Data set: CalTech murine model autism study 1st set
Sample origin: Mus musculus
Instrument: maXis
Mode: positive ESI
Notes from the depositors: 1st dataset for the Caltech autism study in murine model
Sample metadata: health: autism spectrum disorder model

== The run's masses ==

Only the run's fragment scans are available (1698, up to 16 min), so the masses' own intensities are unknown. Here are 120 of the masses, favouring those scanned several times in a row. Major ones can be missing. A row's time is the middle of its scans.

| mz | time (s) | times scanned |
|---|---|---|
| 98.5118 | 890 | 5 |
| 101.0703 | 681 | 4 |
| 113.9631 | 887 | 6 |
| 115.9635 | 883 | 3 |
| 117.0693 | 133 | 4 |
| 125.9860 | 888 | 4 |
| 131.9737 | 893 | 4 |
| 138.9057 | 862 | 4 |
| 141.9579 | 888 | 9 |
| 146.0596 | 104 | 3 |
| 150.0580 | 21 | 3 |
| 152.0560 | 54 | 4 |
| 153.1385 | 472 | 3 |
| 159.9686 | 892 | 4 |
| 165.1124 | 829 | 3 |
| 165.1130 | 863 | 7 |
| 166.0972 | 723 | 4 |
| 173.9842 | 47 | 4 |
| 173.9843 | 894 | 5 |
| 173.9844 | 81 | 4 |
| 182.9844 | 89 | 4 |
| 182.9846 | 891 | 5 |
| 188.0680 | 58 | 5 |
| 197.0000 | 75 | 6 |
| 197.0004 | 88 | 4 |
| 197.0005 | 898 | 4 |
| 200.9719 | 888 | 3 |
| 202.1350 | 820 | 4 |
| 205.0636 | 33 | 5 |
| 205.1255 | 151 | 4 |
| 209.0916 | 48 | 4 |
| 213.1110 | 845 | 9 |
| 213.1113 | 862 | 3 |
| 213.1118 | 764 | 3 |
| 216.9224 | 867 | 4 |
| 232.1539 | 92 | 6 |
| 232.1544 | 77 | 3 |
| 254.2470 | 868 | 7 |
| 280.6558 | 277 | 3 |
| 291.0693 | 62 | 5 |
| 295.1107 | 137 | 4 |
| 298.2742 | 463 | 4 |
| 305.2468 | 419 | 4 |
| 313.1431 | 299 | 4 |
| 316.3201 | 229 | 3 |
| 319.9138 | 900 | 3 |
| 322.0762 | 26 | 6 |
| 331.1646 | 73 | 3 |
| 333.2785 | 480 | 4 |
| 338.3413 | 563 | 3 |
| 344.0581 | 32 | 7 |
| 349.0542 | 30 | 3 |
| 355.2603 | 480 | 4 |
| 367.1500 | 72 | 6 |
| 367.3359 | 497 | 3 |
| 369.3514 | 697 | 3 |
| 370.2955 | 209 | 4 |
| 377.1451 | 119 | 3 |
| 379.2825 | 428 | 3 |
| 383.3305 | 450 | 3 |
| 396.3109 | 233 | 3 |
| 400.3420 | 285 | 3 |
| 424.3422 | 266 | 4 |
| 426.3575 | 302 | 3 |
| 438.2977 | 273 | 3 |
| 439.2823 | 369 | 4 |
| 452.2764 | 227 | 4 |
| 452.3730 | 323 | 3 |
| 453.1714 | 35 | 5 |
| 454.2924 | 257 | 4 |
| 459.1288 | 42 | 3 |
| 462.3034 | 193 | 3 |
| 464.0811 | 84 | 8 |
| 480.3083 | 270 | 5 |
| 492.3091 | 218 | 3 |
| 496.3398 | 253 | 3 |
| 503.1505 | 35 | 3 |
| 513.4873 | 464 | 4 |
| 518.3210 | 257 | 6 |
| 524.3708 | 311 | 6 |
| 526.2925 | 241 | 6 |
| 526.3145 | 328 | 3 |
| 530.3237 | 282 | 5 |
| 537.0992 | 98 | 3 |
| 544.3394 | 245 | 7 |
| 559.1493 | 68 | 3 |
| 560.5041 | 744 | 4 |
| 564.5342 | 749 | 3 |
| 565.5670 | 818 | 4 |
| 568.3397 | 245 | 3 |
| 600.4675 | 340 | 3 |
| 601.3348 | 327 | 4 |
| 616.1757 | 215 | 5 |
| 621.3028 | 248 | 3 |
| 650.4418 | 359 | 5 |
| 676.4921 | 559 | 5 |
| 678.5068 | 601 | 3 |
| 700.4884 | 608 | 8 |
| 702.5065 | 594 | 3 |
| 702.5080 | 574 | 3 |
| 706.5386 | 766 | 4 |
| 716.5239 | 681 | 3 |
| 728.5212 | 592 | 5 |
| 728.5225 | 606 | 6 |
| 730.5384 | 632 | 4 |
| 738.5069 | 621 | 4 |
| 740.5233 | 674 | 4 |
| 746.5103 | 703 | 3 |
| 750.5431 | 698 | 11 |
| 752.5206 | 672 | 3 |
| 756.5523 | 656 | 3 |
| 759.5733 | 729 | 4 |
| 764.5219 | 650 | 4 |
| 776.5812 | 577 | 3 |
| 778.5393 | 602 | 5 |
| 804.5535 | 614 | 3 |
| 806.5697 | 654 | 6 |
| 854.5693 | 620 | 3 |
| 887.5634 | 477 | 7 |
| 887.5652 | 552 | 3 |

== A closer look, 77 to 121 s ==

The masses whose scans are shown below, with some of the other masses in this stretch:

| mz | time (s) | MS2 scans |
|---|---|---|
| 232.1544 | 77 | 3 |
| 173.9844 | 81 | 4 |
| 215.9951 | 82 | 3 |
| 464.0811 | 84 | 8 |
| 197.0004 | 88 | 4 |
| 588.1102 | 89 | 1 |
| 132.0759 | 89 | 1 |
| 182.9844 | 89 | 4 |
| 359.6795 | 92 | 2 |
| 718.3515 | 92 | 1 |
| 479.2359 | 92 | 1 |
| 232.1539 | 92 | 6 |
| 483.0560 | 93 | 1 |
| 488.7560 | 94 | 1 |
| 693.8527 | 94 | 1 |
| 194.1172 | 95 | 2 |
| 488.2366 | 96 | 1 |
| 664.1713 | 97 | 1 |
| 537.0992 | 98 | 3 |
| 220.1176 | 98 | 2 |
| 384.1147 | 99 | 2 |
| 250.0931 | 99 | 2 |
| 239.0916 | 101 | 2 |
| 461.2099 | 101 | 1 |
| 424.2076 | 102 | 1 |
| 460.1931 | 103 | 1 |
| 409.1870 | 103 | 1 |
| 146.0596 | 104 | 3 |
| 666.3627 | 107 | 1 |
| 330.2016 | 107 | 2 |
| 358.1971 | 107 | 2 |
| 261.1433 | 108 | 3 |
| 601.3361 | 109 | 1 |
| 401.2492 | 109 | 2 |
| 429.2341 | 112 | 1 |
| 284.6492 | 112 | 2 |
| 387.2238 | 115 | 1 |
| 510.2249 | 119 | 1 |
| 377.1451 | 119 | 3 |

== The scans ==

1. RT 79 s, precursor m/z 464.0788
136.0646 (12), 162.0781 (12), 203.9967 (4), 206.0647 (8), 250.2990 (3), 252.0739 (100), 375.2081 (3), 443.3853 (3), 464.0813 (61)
[M+H]+ of C14H18N5O11P: N(6)-(1,2-dicarboxyethyl)-AMP, O=C(O)CC(Nc1ncnc2c1ncn2C1OC(COP(=O)(O)O)C(O)C1O)C(=O)O. Class: Purine nucleotides.
Ranked candidates for C14H18N5O11P [M+H]+:
  N(6)-(1,2-dicarboxyethyl)-AMP, O=C(O)CC(Nc1ncnc2c1ncn2C1OC(COP(=O)(O)O)C(O)C1O)C(=O)O: 0.90
  not listed: 0.10

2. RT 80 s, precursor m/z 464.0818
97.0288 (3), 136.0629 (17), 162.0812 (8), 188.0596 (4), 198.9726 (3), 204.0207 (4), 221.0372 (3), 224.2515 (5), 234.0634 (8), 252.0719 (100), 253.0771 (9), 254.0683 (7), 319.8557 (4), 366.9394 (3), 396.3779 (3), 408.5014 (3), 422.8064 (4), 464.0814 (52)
[M+H]+ of C14H18N5O11P. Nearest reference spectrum 2-[[9-[(2S,3S,4R,5R)-3,4-dihydroxy-5-(phosphonooxymethyl)oxolan-2-yl]purin-6-yl]amino]butanedioic acid, O=C(O)CC(Nc1ncnc2c1ncn2C1OC(COP(=O)(O)O)C(O)C1O)C(=O)O; the fit is partial, so an isomer is as likely. Compound class: Nucleosides, nucleotides, and analogues > Purine nucleotides.

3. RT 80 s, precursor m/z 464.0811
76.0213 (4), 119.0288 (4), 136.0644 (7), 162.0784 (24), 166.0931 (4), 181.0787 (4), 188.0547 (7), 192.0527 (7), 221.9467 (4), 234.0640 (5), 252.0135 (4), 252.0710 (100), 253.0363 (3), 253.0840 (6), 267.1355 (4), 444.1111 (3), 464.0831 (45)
Tentative: 2-[[9-[(2S,3S,4R,5R)-3,4-dihydroxy-5-(phosphonooxymethyl)oxolan-2-yl]purin-6-yl]amino]butanedioic acid (C14H18N5O11P, [M+H]+), O=C(O)CC(Nc1ncnc2c1ncn2C1OC(COP(=O)(O)O)C(O)C1O)C(=O)O, or a close isomer. Belongs to Nucleosides, nucleotides, and analogues > Purine nucleotides.

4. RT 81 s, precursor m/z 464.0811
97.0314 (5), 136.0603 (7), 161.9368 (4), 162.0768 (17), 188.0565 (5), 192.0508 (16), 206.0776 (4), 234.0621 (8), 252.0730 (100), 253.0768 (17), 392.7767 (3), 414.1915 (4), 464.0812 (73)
Formula C14H18N5O11P, ion [M+H]+. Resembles 2-[[9-[(2S,3S,4R,5R)-3,4-dihydroxy-5-(phosphonooxymethyl)oxolan-2-yl]purin-6-yl]amino]butanedioic acid (O=C(O)CC(Nc1ncnc2c1ncn2C1OC(COP(=O)(O)O)C(O)C1O)C(=O)O) but not peak for peak; possibly an isomer. Compound class: Nucleosides, nucleotides, and analogues > Purine nucleotides.

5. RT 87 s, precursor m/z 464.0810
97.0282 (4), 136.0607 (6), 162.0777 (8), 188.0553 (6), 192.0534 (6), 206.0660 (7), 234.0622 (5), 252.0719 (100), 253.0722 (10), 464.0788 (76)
Putatively 2-[[9-[(2S,3S,4R,5R)-3,4-dihydroxy-5-(phosphonooxymethyl)oxolan-2-yl]purin-6-yl]amino]butanedioic acid (C14H18N5O11P, [M+H]+): C(=O)(O)CC(Nc1ncnc2c1ncn2C1OC(COP(=O)(O)O)C(O)C1O)C(=O)O. Class: Nucleosides, nucleotides, and analogues / Purine nucleotides.

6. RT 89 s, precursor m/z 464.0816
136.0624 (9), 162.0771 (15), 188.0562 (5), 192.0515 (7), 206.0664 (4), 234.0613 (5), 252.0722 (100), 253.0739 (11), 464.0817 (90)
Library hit: 2-[[9-[(2S,3S,4R,5R)-3,4-dihydroxy-5-(phosphonooxymethyl)oxolan-2-yl]purin-6-yl]amino]butanedioic acid; C14H18N5O11P; [M+H]+; O=C(O)CC(Nc1ncnc2c1ncn2C1OC(COP(=O)(O)O)C(O)C1O)C(=O)O. Compound class: Purine nucleotides.

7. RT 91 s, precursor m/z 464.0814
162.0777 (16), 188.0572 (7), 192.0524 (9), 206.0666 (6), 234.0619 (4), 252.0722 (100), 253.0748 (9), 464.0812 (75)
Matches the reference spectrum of 2-[[9-[(2S,3S,4R,5R)-3,4-dihydroxy-5-(phosphonooxymethyl)oxolan-2-yl]purin-6-yl]amino]butanedioic acid. Formula C14H18N5O11P, ion [M+H]+, structure O=C(O)CC(Nc1ncnc2c1ncn2C1OC(COP(=O)(O)O)C(O)C1O)C(=O)O. (Purine nucleotides)

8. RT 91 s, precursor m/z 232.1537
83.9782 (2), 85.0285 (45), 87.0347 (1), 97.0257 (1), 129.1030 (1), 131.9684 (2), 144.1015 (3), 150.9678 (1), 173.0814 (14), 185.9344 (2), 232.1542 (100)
Level 3: CAR 4:0 | C11H21NO4 | [M+H]+.

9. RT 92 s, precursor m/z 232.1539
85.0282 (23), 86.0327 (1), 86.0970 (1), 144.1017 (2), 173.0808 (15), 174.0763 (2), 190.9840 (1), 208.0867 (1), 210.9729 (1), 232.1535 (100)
acylcarnitine; CAR 4:0; C11H21NO4; [M+H]+.

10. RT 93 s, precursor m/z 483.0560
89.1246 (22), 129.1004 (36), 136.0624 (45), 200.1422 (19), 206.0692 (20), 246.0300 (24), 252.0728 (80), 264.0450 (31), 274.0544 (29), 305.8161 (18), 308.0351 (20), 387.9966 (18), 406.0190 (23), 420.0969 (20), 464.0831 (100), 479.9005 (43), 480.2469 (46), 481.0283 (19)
No formula scored well. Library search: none.

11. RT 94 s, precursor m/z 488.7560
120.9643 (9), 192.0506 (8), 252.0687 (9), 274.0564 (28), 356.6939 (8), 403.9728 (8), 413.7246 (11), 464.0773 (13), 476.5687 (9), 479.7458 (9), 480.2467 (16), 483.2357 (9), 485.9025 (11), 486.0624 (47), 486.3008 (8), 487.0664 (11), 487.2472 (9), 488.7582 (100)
Mass differences fit C2H5NO2 to 413.7246. No formula scored well. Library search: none.

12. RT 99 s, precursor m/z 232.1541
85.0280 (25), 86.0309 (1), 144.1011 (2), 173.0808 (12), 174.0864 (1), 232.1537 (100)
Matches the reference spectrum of CAR 4:0: C11H21NO4, ion [M+H]+. Belongs to acylcarnitine.

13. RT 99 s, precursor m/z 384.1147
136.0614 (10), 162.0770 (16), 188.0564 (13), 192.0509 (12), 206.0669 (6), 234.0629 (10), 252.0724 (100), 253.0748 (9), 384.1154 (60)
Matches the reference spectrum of S-N6-succinyladenosine. Formula C14H17N5O8, ion [M+H]+, structure O=C(O)CC(Nc1ncnc2c1ncn2C1OC(CO)C(O)C1O)C(=O)O. Compound class: Purine nucleosides.

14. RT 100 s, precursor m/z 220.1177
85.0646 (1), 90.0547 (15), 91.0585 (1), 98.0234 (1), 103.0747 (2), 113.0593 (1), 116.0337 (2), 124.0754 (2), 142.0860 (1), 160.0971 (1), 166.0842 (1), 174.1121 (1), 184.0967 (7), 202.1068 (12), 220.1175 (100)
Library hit: pantothenic acid; C9H17NO5; [M+H]+; CC(C)(CO)C(O)C(=O)NCCC(=O)O. Compound class: Organic oxygen compounds / Organooxygen compounds.

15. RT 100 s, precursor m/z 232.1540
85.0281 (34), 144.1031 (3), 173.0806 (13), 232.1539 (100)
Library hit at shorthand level: CAR 4:0 | C11H21NO4 | [M+H]+. Belongs to acylcarnitine.

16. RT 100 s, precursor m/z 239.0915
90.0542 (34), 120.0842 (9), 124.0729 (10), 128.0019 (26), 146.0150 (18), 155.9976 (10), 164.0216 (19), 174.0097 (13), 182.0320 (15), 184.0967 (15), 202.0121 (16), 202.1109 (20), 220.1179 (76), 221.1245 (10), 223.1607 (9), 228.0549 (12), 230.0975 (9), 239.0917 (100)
Low-mass fragments fit 90.0542 C3H8NO2+. No formula scored well. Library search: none.

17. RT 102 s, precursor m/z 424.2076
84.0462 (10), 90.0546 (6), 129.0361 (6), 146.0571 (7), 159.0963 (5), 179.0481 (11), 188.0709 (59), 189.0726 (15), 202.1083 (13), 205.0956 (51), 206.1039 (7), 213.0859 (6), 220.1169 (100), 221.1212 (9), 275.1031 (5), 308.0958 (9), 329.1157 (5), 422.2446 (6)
Low-mass fragments fit 90.0546 C3H8NO2+. No formula scored well. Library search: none.

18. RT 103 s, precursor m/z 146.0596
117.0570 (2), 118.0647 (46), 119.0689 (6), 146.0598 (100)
The ion is C9H8NO+. May be an in-source fragment.

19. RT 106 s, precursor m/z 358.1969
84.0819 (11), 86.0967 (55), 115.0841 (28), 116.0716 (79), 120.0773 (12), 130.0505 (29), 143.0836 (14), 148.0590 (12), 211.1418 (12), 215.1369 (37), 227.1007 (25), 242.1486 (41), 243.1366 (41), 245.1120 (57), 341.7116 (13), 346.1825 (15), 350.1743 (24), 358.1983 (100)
Tentative composition C16H28N3O6+.

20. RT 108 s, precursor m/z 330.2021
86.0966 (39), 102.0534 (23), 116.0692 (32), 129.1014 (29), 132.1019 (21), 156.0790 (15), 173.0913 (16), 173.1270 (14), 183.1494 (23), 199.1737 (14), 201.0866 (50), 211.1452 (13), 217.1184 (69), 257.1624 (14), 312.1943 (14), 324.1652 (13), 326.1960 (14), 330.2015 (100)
The ion is C15H28N3O5+.
Ranked candidates for C15H27N3O5 [M+H]+:
  Leu-Pro-Thr, CC(C)CC(N)C(=O)N1CCCC1C(=O)NC(C(=O)O)C(C)O: 0.15
  Ile-Pro-Thr, CCC(C)C(N)C(=O)N1CCCC1C(=O)NC(C(=O)O)C(C)O: 0.11
  Ile-Thr-Pro, CCC(C)C(N)C(=O)NC(C(=O)N1CCCC1C(=O)O)C(C)O: 0.06
  Leu-Thr-Pro, CC(C)CC(N)C(=O)NC(C(=O)N1CCCC1C(=O)O)C(C)O: 0.04
  not listed: 0.64

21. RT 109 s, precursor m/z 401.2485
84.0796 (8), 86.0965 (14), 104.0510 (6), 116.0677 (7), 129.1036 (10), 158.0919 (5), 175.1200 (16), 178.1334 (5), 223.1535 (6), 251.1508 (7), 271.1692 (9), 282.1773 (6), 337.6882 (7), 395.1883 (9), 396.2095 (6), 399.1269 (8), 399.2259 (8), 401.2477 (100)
Tentative composition C17H33N6O5+. A better scan would help confirm this.

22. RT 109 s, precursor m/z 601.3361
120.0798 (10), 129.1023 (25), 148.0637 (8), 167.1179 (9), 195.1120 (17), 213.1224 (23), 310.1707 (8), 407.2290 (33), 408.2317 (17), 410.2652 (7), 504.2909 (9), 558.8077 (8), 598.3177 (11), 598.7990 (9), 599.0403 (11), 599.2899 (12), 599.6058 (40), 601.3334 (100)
Low-mass fragments fit 167.1179 C9H15N2O+, 129.1023 C6H13N2O+, 120.0798 C8H10N+. Often a marker: 120.0798 (phenylalanine immonium); isomers are possible. No formula scored well. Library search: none.

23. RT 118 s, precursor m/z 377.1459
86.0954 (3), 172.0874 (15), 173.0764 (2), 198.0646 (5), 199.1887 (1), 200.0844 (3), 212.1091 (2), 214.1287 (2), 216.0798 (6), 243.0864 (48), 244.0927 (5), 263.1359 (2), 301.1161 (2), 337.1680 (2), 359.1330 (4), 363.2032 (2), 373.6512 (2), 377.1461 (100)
Riboflavin, Cc1cc2nc3c(=O)[nH]c(=O)nc-3n(CC(O)C(O)C(O)CO)c2cc1C or a close isomer (C17H20N4O6, [M+H]+). Class: Pteridines and derivatives.
Ranked candidates for C17H20N4O6 [M+H]+:
  Riboflavin, Cc1cc2nc3c(=O)[nH]c(=O)nc-3n(CC(O)C(O)C(O)CO)c2cc1C: 0.46
  not listed: 0.54

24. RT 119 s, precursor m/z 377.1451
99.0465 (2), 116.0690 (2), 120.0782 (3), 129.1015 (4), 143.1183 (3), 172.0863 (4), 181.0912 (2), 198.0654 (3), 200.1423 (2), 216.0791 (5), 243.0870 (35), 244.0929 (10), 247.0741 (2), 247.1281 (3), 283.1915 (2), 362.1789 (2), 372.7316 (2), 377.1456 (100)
Likely Riboflavin, Cc1cc2nc3c(=O)[nH]c(=O)nc-3n(CC(O)C(O)C(O)CO)c2cc1C or a close isomer (C17H20N4O6, [M+H]+). Class: Pteridines and derivatives.
Ranked candidates for C17H20N4O6 [M+H]+:
  Riboflavin, Cc1cc2nc3c(=O)[nH]c(=O)nc-3n(CC(O)C(O)C(O)CO)c2cc1C: 0.44
  not listed: 0.56

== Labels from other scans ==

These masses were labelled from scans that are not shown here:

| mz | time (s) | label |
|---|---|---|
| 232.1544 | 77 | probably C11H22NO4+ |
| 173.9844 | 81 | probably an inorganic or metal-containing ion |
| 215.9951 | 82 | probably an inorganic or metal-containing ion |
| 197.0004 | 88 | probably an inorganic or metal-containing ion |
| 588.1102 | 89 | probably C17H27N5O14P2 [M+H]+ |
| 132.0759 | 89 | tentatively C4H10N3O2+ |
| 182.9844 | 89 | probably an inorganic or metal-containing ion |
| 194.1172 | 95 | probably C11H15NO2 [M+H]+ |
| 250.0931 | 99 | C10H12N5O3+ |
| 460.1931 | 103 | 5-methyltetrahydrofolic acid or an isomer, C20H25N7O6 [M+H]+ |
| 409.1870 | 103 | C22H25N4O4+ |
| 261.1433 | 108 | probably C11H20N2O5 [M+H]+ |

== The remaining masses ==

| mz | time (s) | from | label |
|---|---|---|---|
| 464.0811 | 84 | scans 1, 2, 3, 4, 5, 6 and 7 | N(6)-(1,2-dicarboxyethyl)-AMP, C14H18N5O11P [M+H]+ |
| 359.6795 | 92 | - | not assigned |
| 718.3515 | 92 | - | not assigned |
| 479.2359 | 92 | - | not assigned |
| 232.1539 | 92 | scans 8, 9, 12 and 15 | CAR 4:0, C11H21NO4 [M+H]+ |
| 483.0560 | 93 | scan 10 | not assigned |
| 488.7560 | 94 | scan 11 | not assigned |
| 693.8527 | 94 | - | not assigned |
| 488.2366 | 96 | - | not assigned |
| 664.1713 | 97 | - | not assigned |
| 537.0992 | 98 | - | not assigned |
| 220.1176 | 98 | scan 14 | putatively pantothenic acid, C9H17NO5 [M+H]+ |
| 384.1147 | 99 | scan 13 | putatively S-N6-succinyladenosine, C14H17N5O8 [M+H]+ |
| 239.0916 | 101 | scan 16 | not assigned |
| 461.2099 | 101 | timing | probably [2M+Na]+ of the molecule that gives 220.1176 (putatively pantothenic acid) |
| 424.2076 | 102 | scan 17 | not assigned |
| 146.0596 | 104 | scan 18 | C9H8NO+ |
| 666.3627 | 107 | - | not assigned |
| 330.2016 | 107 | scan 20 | C15H28N3O5+ |
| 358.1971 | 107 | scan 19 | tentatively C16H28N3O6+ |
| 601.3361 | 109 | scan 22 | not assigned |
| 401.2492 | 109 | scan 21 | tentatively C17H33N6O5+ |
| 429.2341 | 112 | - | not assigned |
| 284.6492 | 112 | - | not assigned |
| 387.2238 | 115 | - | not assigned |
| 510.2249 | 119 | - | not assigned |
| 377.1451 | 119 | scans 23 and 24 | Riboflavin or an isomer, C17H20N4O6 [M+H]+ |

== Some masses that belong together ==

- At 98 s, 2 masses probably come from one molecule, putatively pantothenic acid (C9H17NO5): 220.1176 [M+H]+ and 461.2099 [2M+Na]+.